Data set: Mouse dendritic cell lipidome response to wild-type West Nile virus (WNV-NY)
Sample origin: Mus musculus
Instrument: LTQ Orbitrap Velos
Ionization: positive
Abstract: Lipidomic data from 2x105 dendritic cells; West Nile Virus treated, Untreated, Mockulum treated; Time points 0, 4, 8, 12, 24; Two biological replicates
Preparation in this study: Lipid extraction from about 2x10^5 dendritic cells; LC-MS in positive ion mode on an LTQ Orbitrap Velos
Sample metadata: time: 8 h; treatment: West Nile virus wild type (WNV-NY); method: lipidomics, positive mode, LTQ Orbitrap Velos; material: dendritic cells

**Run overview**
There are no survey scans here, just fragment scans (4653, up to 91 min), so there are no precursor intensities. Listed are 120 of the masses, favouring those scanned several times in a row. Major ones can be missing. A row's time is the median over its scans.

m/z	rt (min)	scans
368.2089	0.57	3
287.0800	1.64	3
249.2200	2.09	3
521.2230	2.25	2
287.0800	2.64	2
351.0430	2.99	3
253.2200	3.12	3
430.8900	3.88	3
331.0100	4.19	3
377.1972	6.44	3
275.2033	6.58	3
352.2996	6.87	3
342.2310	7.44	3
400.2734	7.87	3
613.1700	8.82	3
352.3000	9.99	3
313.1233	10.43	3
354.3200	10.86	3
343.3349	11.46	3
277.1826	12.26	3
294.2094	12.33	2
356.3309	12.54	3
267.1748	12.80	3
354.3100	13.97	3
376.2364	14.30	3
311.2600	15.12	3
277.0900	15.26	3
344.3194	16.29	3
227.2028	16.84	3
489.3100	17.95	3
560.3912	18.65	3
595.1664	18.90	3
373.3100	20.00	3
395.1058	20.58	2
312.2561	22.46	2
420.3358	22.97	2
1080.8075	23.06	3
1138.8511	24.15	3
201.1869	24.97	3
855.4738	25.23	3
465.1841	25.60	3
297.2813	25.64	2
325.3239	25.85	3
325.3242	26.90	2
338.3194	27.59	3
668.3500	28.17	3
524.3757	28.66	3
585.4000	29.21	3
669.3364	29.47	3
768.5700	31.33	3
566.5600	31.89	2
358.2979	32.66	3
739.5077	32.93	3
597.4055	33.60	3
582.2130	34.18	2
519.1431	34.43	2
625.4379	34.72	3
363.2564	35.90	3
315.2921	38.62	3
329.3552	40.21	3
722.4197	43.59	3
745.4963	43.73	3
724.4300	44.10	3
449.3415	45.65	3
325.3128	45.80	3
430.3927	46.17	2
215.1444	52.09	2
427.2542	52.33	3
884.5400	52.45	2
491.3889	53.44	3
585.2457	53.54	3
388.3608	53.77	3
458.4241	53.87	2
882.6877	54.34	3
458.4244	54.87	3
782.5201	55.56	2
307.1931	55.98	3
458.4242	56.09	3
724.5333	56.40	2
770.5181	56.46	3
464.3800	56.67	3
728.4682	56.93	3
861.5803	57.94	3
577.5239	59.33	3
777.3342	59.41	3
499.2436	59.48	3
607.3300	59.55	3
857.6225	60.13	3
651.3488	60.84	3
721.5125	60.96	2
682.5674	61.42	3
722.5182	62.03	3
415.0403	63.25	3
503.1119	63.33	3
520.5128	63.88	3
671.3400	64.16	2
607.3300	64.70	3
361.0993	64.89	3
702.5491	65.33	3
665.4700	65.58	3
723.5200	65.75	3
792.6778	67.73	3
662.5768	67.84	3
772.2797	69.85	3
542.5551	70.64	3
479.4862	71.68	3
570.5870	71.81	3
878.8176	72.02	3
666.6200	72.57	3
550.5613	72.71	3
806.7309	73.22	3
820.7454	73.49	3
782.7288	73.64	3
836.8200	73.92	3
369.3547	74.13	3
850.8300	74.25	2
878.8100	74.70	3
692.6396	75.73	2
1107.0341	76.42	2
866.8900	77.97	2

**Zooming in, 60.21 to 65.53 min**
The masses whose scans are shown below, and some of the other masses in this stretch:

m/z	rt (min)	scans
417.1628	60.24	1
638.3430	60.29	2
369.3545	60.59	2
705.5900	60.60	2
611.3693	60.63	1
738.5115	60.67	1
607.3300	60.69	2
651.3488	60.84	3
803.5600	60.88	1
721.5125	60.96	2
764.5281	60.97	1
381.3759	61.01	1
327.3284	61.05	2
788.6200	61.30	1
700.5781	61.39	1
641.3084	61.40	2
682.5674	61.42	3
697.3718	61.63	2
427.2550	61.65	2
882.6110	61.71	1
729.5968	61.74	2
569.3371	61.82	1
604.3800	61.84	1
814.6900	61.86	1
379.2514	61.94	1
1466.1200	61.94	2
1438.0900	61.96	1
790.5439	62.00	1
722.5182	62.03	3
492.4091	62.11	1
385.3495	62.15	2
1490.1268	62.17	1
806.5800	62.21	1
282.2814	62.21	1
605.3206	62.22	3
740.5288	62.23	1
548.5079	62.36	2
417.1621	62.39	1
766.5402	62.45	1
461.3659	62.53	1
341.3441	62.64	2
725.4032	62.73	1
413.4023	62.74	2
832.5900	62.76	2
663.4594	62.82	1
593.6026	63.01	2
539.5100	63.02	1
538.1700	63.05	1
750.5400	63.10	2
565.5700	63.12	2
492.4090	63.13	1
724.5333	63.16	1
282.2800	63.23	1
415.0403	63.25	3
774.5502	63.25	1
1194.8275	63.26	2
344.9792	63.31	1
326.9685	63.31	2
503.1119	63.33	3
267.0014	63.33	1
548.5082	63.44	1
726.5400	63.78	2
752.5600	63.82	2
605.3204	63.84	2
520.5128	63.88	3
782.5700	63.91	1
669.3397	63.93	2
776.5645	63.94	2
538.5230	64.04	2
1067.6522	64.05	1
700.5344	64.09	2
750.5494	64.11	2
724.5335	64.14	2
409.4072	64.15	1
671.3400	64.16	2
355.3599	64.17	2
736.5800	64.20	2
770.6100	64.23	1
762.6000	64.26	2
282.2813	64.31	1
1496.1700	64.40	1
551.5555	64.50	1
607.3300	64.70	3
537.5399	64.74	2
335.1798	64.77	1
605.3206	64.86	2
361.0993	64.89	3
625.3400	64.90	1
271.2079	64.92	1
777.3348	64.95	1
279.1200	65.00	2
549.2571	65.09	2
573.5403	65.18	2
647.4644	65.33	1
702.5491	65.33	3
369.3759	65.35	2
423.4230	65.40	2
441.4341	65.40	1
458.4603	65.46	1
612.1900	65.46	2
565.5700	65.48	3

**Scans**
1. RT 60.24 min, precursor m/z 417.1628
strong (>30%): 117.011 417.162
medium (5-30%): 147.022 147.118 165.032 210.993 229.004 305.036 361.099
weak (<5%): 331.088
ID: [M+H]+ of C19H30O6P2; a weak lead is CC(C)(C)c1ccc(OP2OCC3(COP(O)OC3)CO2)c(C(C)(C)C)c1 or something close to it. (p = 0.52).
Annotated peaks:
147.022: C5H8O3P+
147.118: C11H15+
210.993: C5H9O5P2+
229.004: C5H11O6P2+
305.036: C11H15O6P2+
331.088: C14H21O5P2+ loss of C5H10O
361.099: C15H23O6P2+ loss of C4H8
417.162: precursor
Structure candidates for C19H30O6P2 [M+H]+, most likely first:
CC(C)(C)c1ccc(OP2OCC3(COP(O)OC3)CO2)c(C(C)(C)C)c1 (0.35)
CC(C)(C)c1cccc(C(C)(C)C)c1OP1OCC2(COP(O)OC2)CO1 (in silico) (0.03)
something else (0.62)

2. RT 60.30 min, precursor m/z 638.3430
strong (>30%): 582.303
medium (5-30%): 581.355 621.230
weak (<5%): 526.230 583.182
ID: Best ion formula, uncertain: C33H54NO7P2+. Another ion of the same compound would help confirm this. Some main peaks are unassigned, so the spectrum may be mixed.

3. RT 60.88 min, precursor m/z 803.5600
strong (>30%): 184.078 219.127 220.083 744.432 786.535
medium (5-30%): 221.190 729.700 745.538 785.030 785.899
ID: Best ion formula, uncertain: C42H80N2O10P+. (p = 0.58).
Annotated peaks:
184.078: C12H10NO+
220.083: C8H14NO6+
786.535: C42H77NO10P+ loss of NH3

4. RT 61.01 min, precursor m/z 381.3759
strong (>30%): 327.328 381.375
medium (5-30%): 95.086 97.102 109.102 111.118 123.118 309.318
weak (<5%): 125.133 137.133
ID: Ion formula C25H49O2+; adduct and structure open. (p = 0.93). Likely class: Fatty Acyls.
Annotated peaks:
95.086: C7H11+
97.102: C7H13+
109.102: C8H13+
111.118: C8H15+
123.118: C9H15+
125.133: C9H17+
137.133: C10H17+
309.318: C21H41O+ loss of C4H8O
327.328: C21H43O2+ loss of C4H6
381.375: precursor

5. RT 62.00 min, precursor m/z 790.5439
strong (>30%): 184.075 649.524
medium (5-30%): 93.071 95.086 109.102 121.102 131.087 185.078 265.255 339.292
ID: Ion formula C45H77NO8P+; adduct and structure open. (p = 1.00). Likely class: Glycerophospholipids.
Annotated peaks:
93.071: C7H9+
95.086: C7H11+
109.102: C8H13+
121.102: C9H13+
131.087: C10H11+
184.075: C5H15NO4P+
265.255: C18H33O+
339.292: C21H39O3+
649.524: C43H69O4+

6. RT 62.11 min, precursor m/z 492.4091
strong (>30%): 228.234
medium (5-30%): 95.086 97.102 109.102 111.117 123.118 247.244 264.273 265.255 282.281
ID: Formula candidates: C30H54NO4+ 0.82. The first would be C30H53NO4 as [M+H]+. If C30H54NO4+: peaks explained: 282.281 C18H36NO+, 265.255 C18H33O+, 247.244 C18H31+, 228.234 C14H30NO+, 123.118 C9H15+, 111.117 C8H15+, 109.102 C8H13+, 97.102 C7H13+, 95.086 C7H11+.

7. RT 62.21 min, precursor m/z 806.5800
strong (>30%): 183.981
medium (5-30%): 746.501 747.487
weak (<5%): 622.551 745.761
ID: Ion C46H81NO8P+, likely [M+H]+ of C46H80NO8P; structure open. (p = 0.71) Likely class: Glycerophospholipids.

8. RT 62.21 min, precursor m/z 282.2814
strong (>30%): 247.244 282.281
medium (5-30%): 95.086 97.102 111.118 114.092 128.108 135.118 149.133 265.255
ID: Tentatively the lipid FA 18:1 amide (C18H35NO, [M+H]+). (p = 0.53).
Annotated peaks:
95.086: C7H11+
97.102: C7H13+
111.118: C8H15+
114.092: C6H12NO+
128.108: C7H14NO+
135.118: C10H15+
149.133: C11H17+
247.244: C18H31+ loss of H2O + NH3
265.255: C18H33O+ loss of NH3
282.281: precursor

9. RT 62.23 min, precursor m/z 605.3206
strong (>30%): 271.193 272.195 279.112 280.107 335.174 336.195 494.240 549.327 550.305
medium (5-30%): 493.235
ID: Ion formula C33H51O6P2+; adduct and structure open. A better scan would help confirm this.

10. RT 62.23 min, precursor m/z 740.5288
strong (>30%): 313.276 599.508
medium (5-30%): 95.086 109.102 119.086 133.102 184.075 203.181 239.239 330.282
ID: Ion formula C41H75NO8P+; adduct and structure open. (p = 1.00). Likely class: Glycerophospholipids.
Annotated peaks:
95.086: C7H11+
109.102: C8H13+
119.086: C9H11+
133.102: C10H13+
184.075: C5H15NO4P+
203.181: C15H23+
239.239: C16H31O+
313.276: C19H37O3+
330.282: C22H36NO+
599.508: C39H67O4+

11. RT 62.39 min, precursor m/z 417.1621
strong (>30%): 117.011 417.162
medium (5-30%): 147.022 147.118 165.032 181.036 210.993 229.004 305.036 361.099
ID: [M+H]+ of C19H30O6P2; a weak lead is CC(C)(C)c1ccc(OP2OCC3(COP(O)OC3)CO2)c(C(C)(C)C)c1 or something close to it. (p = 0.52).
Annotated peaks:
147.022: C5H8O3P+
147.118: C11H15+
210.993: C5H9O5P2+
229.004: C5H11O6P2+
305.036: C11H15O6P2+
361.099: C15H23O6P2+ loss of C4H8
417.162: precursor
Structure candidates for C19H30O6P2 [M+H]+, most likely first:
CC(C)(C)c1ccc(OP2OCC3(COP(O)OC3)CO2)c(C(C)(C)C)c1 (0.34)
CC(C)(C)c1cccc(C(C)(C)C)c1OP1OCC2(COP(O)OC2)CO1 (in silico) (0.03)
something else (0.63)

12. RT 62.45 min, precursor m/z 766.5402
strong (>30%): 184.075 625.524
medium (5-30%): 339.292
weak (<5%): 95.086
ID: Ion formula C43H77NO8P+; adduct and structure open. (p = 1.00). Likely class: Glycerophospholipids.
Annotated peaks:
95.086: C7H11+
184.075: C5H15NO4P+
339.292: C21H39O3+
625.524: C41H69O4+

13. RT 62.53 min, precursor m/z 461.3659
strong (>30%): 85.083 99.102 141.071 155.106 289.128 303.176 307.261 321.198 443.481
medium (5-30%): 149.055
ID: Ion formula C29H49O4+; adduct and structure open. A better scan would help confirm this. Some main peaks are unassigned, so the spectrum may be mixed.

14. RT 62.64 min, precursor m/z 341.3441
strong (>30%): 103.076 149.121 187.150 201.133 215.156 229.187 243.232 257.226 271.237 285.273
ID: Ion formula C22H45O2+; adduct and structure open. A better scan would help confirm this. Some main peaks are unassigned, so the spectrum may be mixed.

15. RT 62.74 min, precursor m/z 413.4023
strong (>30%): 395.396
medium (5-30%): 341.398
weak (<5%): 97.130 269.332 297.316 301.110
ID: Best ion formula, uncertain: C26H53O3+. A better scan would help confirm this.

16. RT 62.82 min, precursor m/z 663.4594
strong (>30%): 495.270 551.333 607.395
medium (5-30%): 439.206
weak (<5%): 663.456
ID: Likely Tris(2,4-di-tert-butylphenyl)phosphate, CC(C)(C)c1ccc(OP(=O)(Oc2ccc(C(C)(C)C)cc2C(C)(C)C)Oc2ccc(C(C)(C)C)cc2C(C)(C)C)c(C(C)(C)C)c1 (C42H63O4P, [M+H]+). (p = 0.80). Likely class: Organic phosphoric acids and derivatives.
Annotated peaks:
439.206: C26H32O4P+
495.270: C30H40O4P+
551.333: C34H48O4P+
607.395: C38H56O4P+ loss of C4H8
663.456: precursor
Structure candidates for C42H63O4P [M+H]+, most likely first:
Tris(2,4-di-tert-butylphenyl)phosphate, CC(C)(C)c1ccc(OP(=O)(Oc2ccc(C(C)(C)C)cc2C(C)(C)C)Oc2ccc(C(C)(C)C)cc2C(C)(C)C)c(C(C)(C)C)c1 (0.80)
tris(3,5-ditert-butylphenyl) phosphate, CC(C)(C)c1cc(OP(=O)(Oc2cc(C(C)(C)C)cc(C(C)(C)C)c2)Oc2cc(C(C)(C)C)cc(C(C)(C)C)c2)cc(C(C)(C)C)c1 (0.04)
something else (0.16)

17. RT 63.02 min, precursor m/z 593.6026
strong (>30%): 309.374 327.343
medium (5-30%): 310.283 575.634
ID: Ion formula C38H77N2O2+; adduct and structure open. A better scan would help confirm this. Some main peaks are unassigned, so the spectrum may be mixed.

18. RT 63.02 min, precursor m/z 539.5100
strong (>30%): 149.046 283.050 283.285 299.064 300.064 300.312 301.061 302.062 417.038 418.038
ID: Fragments with one fitting formula: 149.046 C5H9O5+.

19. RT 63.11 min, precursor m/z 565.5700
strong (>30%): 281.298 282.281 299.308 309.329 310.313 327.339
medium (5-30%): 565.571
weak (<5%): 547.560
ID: Likely N-[2-(hexadecanoylamino)ethyl]octadecanamide, CCCCCCCCCCCCCCCCCC(=O)NCCNC(=O)CCCCCCCCCCCCCCC or a close isomer (C36H72N2O2, [M+H]+). (p = 0.73). Likely class: Fatty Acyls.
Annotated peaks:
281.298: C18H37N2+
282.281: C18H36NO+
299.308: C18H39N2O+
309.329: C20H41N2+
310.313: C20H40NO+
327.339: C20H43N2O+
565.571: precursor

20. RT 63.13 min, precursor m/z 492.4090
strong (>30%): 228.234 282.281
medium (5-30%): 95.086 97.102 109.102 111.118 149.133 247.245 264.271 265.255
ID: Formula candidates: C30H54NO4+ 0.86. The first would be C30H53NO4 as [M+H]+. If C30H54NO4+: assigned product ions: 282.281 C18H36NO+, 265.255 C18H33O+, 264.271 C18H34N+, 247.245 C18H31+, 228.234 C14H30NO+, 149.133 C11H17+, 111.118 C8H15+, 109.102 C8H13+, 97.102 C7H13+, 95.086 C7H11+.

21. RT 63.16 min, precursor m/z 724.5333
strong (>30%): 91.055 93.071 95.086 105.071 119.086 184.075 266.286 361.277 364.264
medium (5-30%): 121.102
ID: Ion formula C41H75NO7P+; adduct and structure open. (p = 1.00). Likely class: Glycerophospholipids.
Annotated peaks:
91.055: C7H7+
93.071: C7H9+
95.086: C7H11+
105.071: C8H9+
119.086: C9H11+
121.102: C9H13+
184.075: C5H15NO4P+
266.286: C18H36N+
361.277: C23H37O3+
364.264: C18H39NO4P+

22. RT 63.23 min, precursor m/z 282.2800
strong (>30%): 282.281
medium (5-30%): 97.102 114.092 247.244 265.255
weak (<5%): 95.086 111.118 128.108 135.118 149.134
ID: Tentatively the lipid FA 18:1 amide (C18H35NO, [M+H]+). (p = 0.53).
Annotated peaks:
95.086: C7H11+
97.102: C7H13+
111.118: C8H15+
114.092: C6H12NO+
128.108: C7H14NO+
135.118: C10H15+
149.134: C11H17+
247.244: C18H31+ loss of H2O + NH3
265.255: C18H33O+ loss of NH3
282.281: precursor

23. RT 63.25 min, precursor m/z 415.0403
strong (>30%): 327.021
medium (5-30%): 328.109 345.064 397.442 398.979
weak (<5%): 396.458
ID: Likely inorganic or metal-containing ion. A better scan would help confirm this. (p = 0.78)

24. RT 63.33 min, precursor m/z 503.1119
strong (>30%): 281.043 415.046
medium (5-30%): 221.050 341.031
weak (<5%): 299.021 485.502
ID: Likely siloxane background ion. A better scan would help confirm this. (p = 0.93)

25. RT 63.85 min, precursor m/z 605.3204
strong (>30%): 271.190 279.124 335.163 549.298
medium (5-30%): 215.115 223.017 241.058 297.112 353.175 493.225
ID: Ion formula C33H51O6P2+; adduct and structure open. A better scan would help confirm this.

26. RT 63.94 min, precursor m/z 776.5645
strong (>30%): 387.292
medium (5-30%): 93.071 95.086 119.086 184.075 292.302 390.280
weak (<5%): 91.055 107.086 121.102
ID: Ion formula C45H79NO7P+; adduct and structure open. (p = 1.00). Likely class: Glycerophospholipids.
Annotated peaks:
91.055: C7H7+
93.071: C7H9+
95.086: C7H11+
107.086: C8H11+
119.086: C9H11+
121.102: C9H13+
184.075: C5H15NO4P+
292.302: C20H38N+
387.292: C25H39O3+
390.280: C20H41NO4P+

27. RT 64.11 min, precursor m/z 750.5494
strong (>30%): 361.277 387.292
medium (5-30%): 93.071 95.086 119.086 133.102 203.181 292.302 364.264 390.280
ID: Ion formula C43H77NO7P+; adduct and structure open. (p = 1.00). Likely class: Glycerophospholipids.
Annotated peaks:
93.071: C7H9+
95.086: C7H11+
119.086: C9H11+
133.102: C10H13+
203.181: C15H23+
292.302: C20H38N+
361.277: C23H37O3+
364.264: C18H39NO4P+
387.292: C25H39O3+
390.280: C20H41NO4P+

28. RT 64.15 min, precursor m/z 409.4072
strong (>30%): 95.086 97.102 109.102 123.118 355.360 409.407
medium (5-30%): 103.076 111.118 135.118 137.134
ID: Formula C27H52O2 ([M+H]+), rings plus double bonds: 2. No structure assigned.
Annotated peaks:
95.086: C7H11+
97.102: C7H13+
103.076: C5H11O2+
109.102: C8H13+
111.118: C8H15+
123.118: C9H15+
135.118: C10H15+
137.134: C10H17+
355.360: C23H47O2+ loss of C4H6
409.407: precursor

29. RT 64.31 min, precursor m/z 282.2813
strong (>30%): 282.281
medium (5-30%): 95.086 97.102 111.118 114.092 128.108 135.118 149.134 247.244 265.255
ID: [M+H]+ of FA 18:1 amide, C18H35NO; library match, given at the level the spectrum supports. Class: fatty acid amide.
Annotated peaks:
95.086: C7H11+
97.102: C7H13+
111.118: C8H15+
114.092: C6H12NO+
128.108: C7H14NO+
135.118: C10H15+
149.134: C11H17+
247.244: C18H31+ loss of H2O + NH3
265.255: C18H33O+ loss of NH3
282.281: precursor

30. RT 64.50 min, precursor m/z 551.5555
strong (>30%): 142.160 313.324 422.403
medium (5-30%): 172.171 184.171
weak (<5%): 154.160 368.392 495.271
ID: Ion C35H71N2O2+, likely [M+H]+ of C35H70N2O2; structure open. (p = 0.99). Likely class: Fatty Acyls.
Annotated peaks:
142.160: C9H20N+
172.171: C10H22NO+
184.171: C11H22NO+
313.324: C19H41N2O+
422.403: C27H52NO2+

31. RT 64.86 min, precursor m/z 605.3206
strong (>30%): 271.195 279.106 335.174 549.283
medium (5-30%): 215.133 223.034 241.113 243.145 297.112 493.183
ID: Ion formula C33H51O6P2+; adduct and structure open. A better scan would help confirm this.

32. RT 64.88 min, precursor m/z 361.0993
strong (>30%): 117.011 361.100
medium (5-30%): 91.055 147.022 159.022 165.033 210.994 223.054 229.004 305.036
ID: Reads as calcium adduct ion (CaC17H21O6+). (p = 0.58)

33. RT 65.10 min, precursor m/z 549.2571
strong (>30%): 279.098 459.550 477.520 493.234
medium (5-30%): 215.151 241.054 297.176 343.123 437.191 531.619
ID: Best ion formula, uncertain: C29H43O6P2+. A better scan would help confirm this. Some main peaks are unassigned, so the spectrum may be mixed.

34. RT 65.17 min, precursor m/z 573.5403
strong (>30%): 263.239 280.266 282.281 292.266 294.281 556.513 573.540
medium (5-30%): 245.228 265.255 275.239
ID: Ion formula C37H69N2O2+; adduct and structure open. (p = 0.93). Likely class: Fatty Acyls.
Annotated peaks:
245.228: C18H29+
263.239: C18H31O+
265.255: C18H33O+
275.239: C19H31O+
280.266: C18H34NO+
282.281: C18H36NO+
292.266: C19H34NO+
294.281: C19H36NO+
556.513: C37H66NO2+ loss of NH3
573.540: precursor

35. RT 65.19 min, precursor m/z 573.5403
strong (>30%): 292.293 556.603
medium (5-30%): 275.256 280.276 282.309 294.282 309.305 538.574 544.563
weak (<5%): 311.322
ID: Ion formula C37H69N2O2+; adduct and structure open. A better scan would help confirm this. Some main peaks are unassigned, so the spectrum may be mixed.

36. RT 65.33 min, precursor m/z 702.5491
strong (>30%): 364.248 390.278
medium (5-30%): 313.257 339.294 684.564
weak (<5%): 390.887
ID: Best ion formula, uncertain: C39H77NO7P+.

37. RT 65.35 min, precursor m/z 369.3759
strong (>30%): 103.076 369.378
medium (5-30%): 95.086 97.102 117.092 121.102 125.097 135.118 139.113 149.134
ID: Best ion formula, uncertain: C24H49O2+. (p = 0.89). Likely class: Fatty Acyls.
Annotated peaks:
95.086: C7H11+
97.102: C7H13+
103.076: C5H11O2+
117.092: C6H13O2+
121.102: C9H13+
125.097: C8H13O+
135.118: C10H15+
139.113: C9H15O+
149.134: C11H17+
369.378: precursor

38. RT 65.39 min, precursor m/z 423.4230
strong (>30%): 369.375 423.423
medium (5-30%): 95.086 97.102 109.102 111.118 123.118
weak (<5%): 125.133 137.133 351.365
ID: Ion C28H55O2+; neutral C28H54O2, RDBE 2; structure open.
Annotated peaks:
95.086: C7H11+
97.102: C7H13+
109.102: C8H13+
111.118: C8H15+
123.118: C9H15+
125.133: C9H17+
137.133: C10H17+
351.365: C24H47O+ loss of C4H8O
369.375: C24H49O2+ loss of C4H6
423.423: precursor

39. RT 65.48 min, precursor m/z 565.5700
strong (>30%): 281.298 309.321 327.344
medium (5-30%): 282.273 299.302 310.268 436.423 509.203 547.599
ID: Ion formula C36H73N2O2+; adduct and structure open. A better scan would help confirm this. Some main peaks are unassigned, so the spectrum may be mixed.

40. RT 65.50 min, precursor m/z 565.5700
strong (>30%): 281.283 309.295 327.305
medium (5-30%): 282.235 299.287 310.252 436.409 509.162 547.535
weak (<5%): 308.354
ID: Ion formula C36H73N2O2+; adduct and structure open. A better scan would help confirm this. Some main peaks are unassigned, so the spectrum may be mixed.

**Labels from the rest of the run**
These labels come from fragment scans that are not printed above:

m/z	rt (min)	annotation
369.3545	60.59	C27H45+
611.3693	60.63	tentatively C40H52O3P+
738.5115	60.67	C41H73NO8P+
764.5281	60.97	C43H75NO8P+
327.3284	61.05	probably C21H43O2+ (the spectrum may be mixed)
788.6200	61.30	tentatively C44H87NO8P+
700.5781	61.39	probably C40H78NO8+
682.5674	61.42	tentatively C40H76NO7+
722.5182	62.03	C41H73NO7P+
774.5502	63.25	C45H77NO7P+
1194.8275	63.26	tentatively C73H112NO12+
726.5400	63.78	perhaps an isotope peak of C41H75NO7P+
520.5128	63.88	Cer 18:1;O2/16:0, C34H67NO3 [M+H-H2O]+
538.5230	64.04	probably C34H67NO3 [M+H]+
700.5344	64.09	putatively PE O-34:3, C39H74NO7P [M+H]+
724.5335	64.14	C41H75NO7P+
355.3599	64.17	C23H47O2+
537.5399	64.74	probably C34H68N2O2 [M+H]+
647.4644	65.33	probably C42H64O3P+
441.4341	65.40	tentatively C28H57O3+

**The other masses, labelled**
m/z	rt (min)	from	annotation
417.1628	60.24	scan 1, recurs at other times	tentatively CC(C)(C)c1ccc(OP2OCC3(COP(O)OC3)CO2)c(C(C)(C)C)c1 or an isomer, C19H30O6P2 [M+H]+, usually a lab contaminant (perhaps background, or a peak's tail)
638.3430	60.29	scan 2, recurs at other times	tentatively C33H54NO7P2+ (the spectrum may be mixed) (perhaps background, or a peak's tail)
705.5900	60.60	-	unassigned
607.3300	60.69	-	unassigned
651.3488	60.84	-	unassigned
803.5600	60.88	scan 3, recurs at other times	tentatively C42H80N2O10P+ (perhaps background, or a peak's tail)
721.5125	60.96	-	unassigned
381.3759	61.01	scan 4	C25H49O2+
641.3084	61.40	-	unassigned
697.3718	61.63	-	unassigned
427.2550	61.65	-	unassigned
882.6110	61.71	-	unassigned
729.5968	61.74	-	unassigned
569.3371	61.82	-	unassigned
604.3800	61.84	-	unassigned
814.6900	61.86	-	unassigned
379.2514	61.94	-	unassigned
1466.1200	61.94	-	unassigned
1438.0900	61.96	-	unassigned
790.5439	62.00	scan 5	C45H77NO8P+
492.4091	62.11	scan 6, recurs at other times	unassigned (perhaps background, or a peak's tail)
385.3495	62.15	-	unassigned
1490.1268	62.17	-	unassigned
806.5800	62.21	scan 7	probably C46H80NO8P [M+H]+
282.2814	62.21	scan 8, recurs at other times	tentatively FA 18:1 amide, C18H35NO [M+H]+, usually a lab contaminant (perhaps background, or a peak's tail)
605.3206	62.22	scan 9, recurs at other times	probably C33H51O6P2+ (perhaps background, or a peak's tail)
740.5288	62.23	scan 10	C41H75NO8P+
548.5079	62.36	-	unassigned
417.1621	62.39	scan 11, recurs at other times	tentatively CC(C)(C)c1ccc(OP2OCC3(COP(O)OC3)CO2)c(C(C)(C)C)c1 or an isomer, C19H30O6P2 [M+H]+, usually a lab contaminant (perhaps background, or a peak's tail)
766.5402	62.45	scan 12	C43H77NO8P+
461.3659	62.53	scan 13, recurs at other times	probably C29H49O4+ (the spectrum may be mixed) (perhaps background, or a peak's tail)
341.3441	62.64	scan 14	probably C22H45O2+ (the spectrum may be mixed)
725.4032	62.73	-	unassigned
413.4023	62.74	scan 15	tentatively C26H53O3+
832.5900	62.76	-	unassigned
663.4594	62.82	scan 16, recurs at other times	likely Tris(2,4-di-tert-butylphenyl)phosphate, C42H63O4P [M+H]+, usually a lab contaminant (perhaps background, or a peak's tail)
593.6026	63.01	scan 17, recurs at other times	probably C38H77N2O2+ (the spectrum may be mixed) (perhaps background, or a peak's tail)
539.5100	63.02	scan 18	unassigned
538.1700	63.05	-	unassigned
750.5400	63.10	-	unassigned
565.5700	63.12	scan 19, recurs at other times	likely N-[2-(hexadecanoylamino)ethyl]octadecanamide or an isomer, C36H72N2O2 [M+H]+, usually a lab contaminant (perhaps background, or a peak's tail)
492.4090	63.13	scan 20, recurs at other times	unassigned (perhaps background, or a peak's tail)
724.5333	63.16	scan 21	C41H75NO7P+
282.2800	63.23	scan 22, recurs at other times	tentatively FA 18:1 amide, C18H35NO [M+H]+, usually a lab contaminant (perhaps background, or a peak's tail)
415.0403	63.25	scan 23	probably an inorganic or metal-containing ion
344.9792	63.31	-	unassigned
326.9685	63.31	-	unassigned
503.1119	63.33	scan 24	probably a siloxane background ion
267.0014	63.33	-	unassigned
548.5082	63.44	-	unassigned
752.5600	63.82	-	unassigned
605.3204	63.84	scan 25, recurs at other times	probably C33H51O6P2+ (perhaps background, or a peak's tail)
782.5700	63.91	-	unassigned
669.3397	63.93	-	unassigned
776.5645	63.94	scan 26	C45H79NO7P+
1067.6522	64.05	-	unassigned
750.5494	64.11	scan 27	C43H77NO7P+
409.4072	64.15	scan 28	probably C27H52O2 [M+H]+
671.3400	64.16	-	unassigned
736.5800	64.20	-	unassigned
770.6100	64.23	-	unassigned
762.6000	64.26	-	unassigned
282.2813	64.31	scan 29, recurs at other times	putatively FA 18:1 amide, C18H35NO [M+H]+, usually a lab contaminant (perhaps background, or a peak's tail)
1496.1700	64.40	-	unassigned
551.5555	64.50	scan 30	probably C35H70N2O2 [M+H]+
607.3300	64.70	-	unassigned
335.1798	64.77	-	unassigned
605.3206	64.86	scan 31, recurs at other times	probably C33H51O6P2+ (perhaps background, or a peak's tail)
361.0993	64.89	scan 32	probably a calcium adduct ion
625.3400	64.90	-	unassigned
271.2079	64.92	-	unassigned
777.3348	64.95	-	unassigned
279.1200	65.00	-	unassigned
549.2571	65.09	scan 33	tentatively C29H43O6P2+ (the spectrum may be mixed)
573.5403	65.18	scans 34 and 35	C37H69N2O2+
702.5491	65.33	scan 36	tentatively C39H77NO7P+
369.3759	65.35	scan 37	tentatively C24H49O2+
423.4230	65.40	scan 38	C28H55O2+
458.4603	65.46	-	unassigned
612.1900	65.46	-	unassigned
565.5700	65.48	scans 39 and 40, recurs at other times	probably C36H73N2O2+ (the spectrum may be mixed) (perhaps background, or a peak's tail)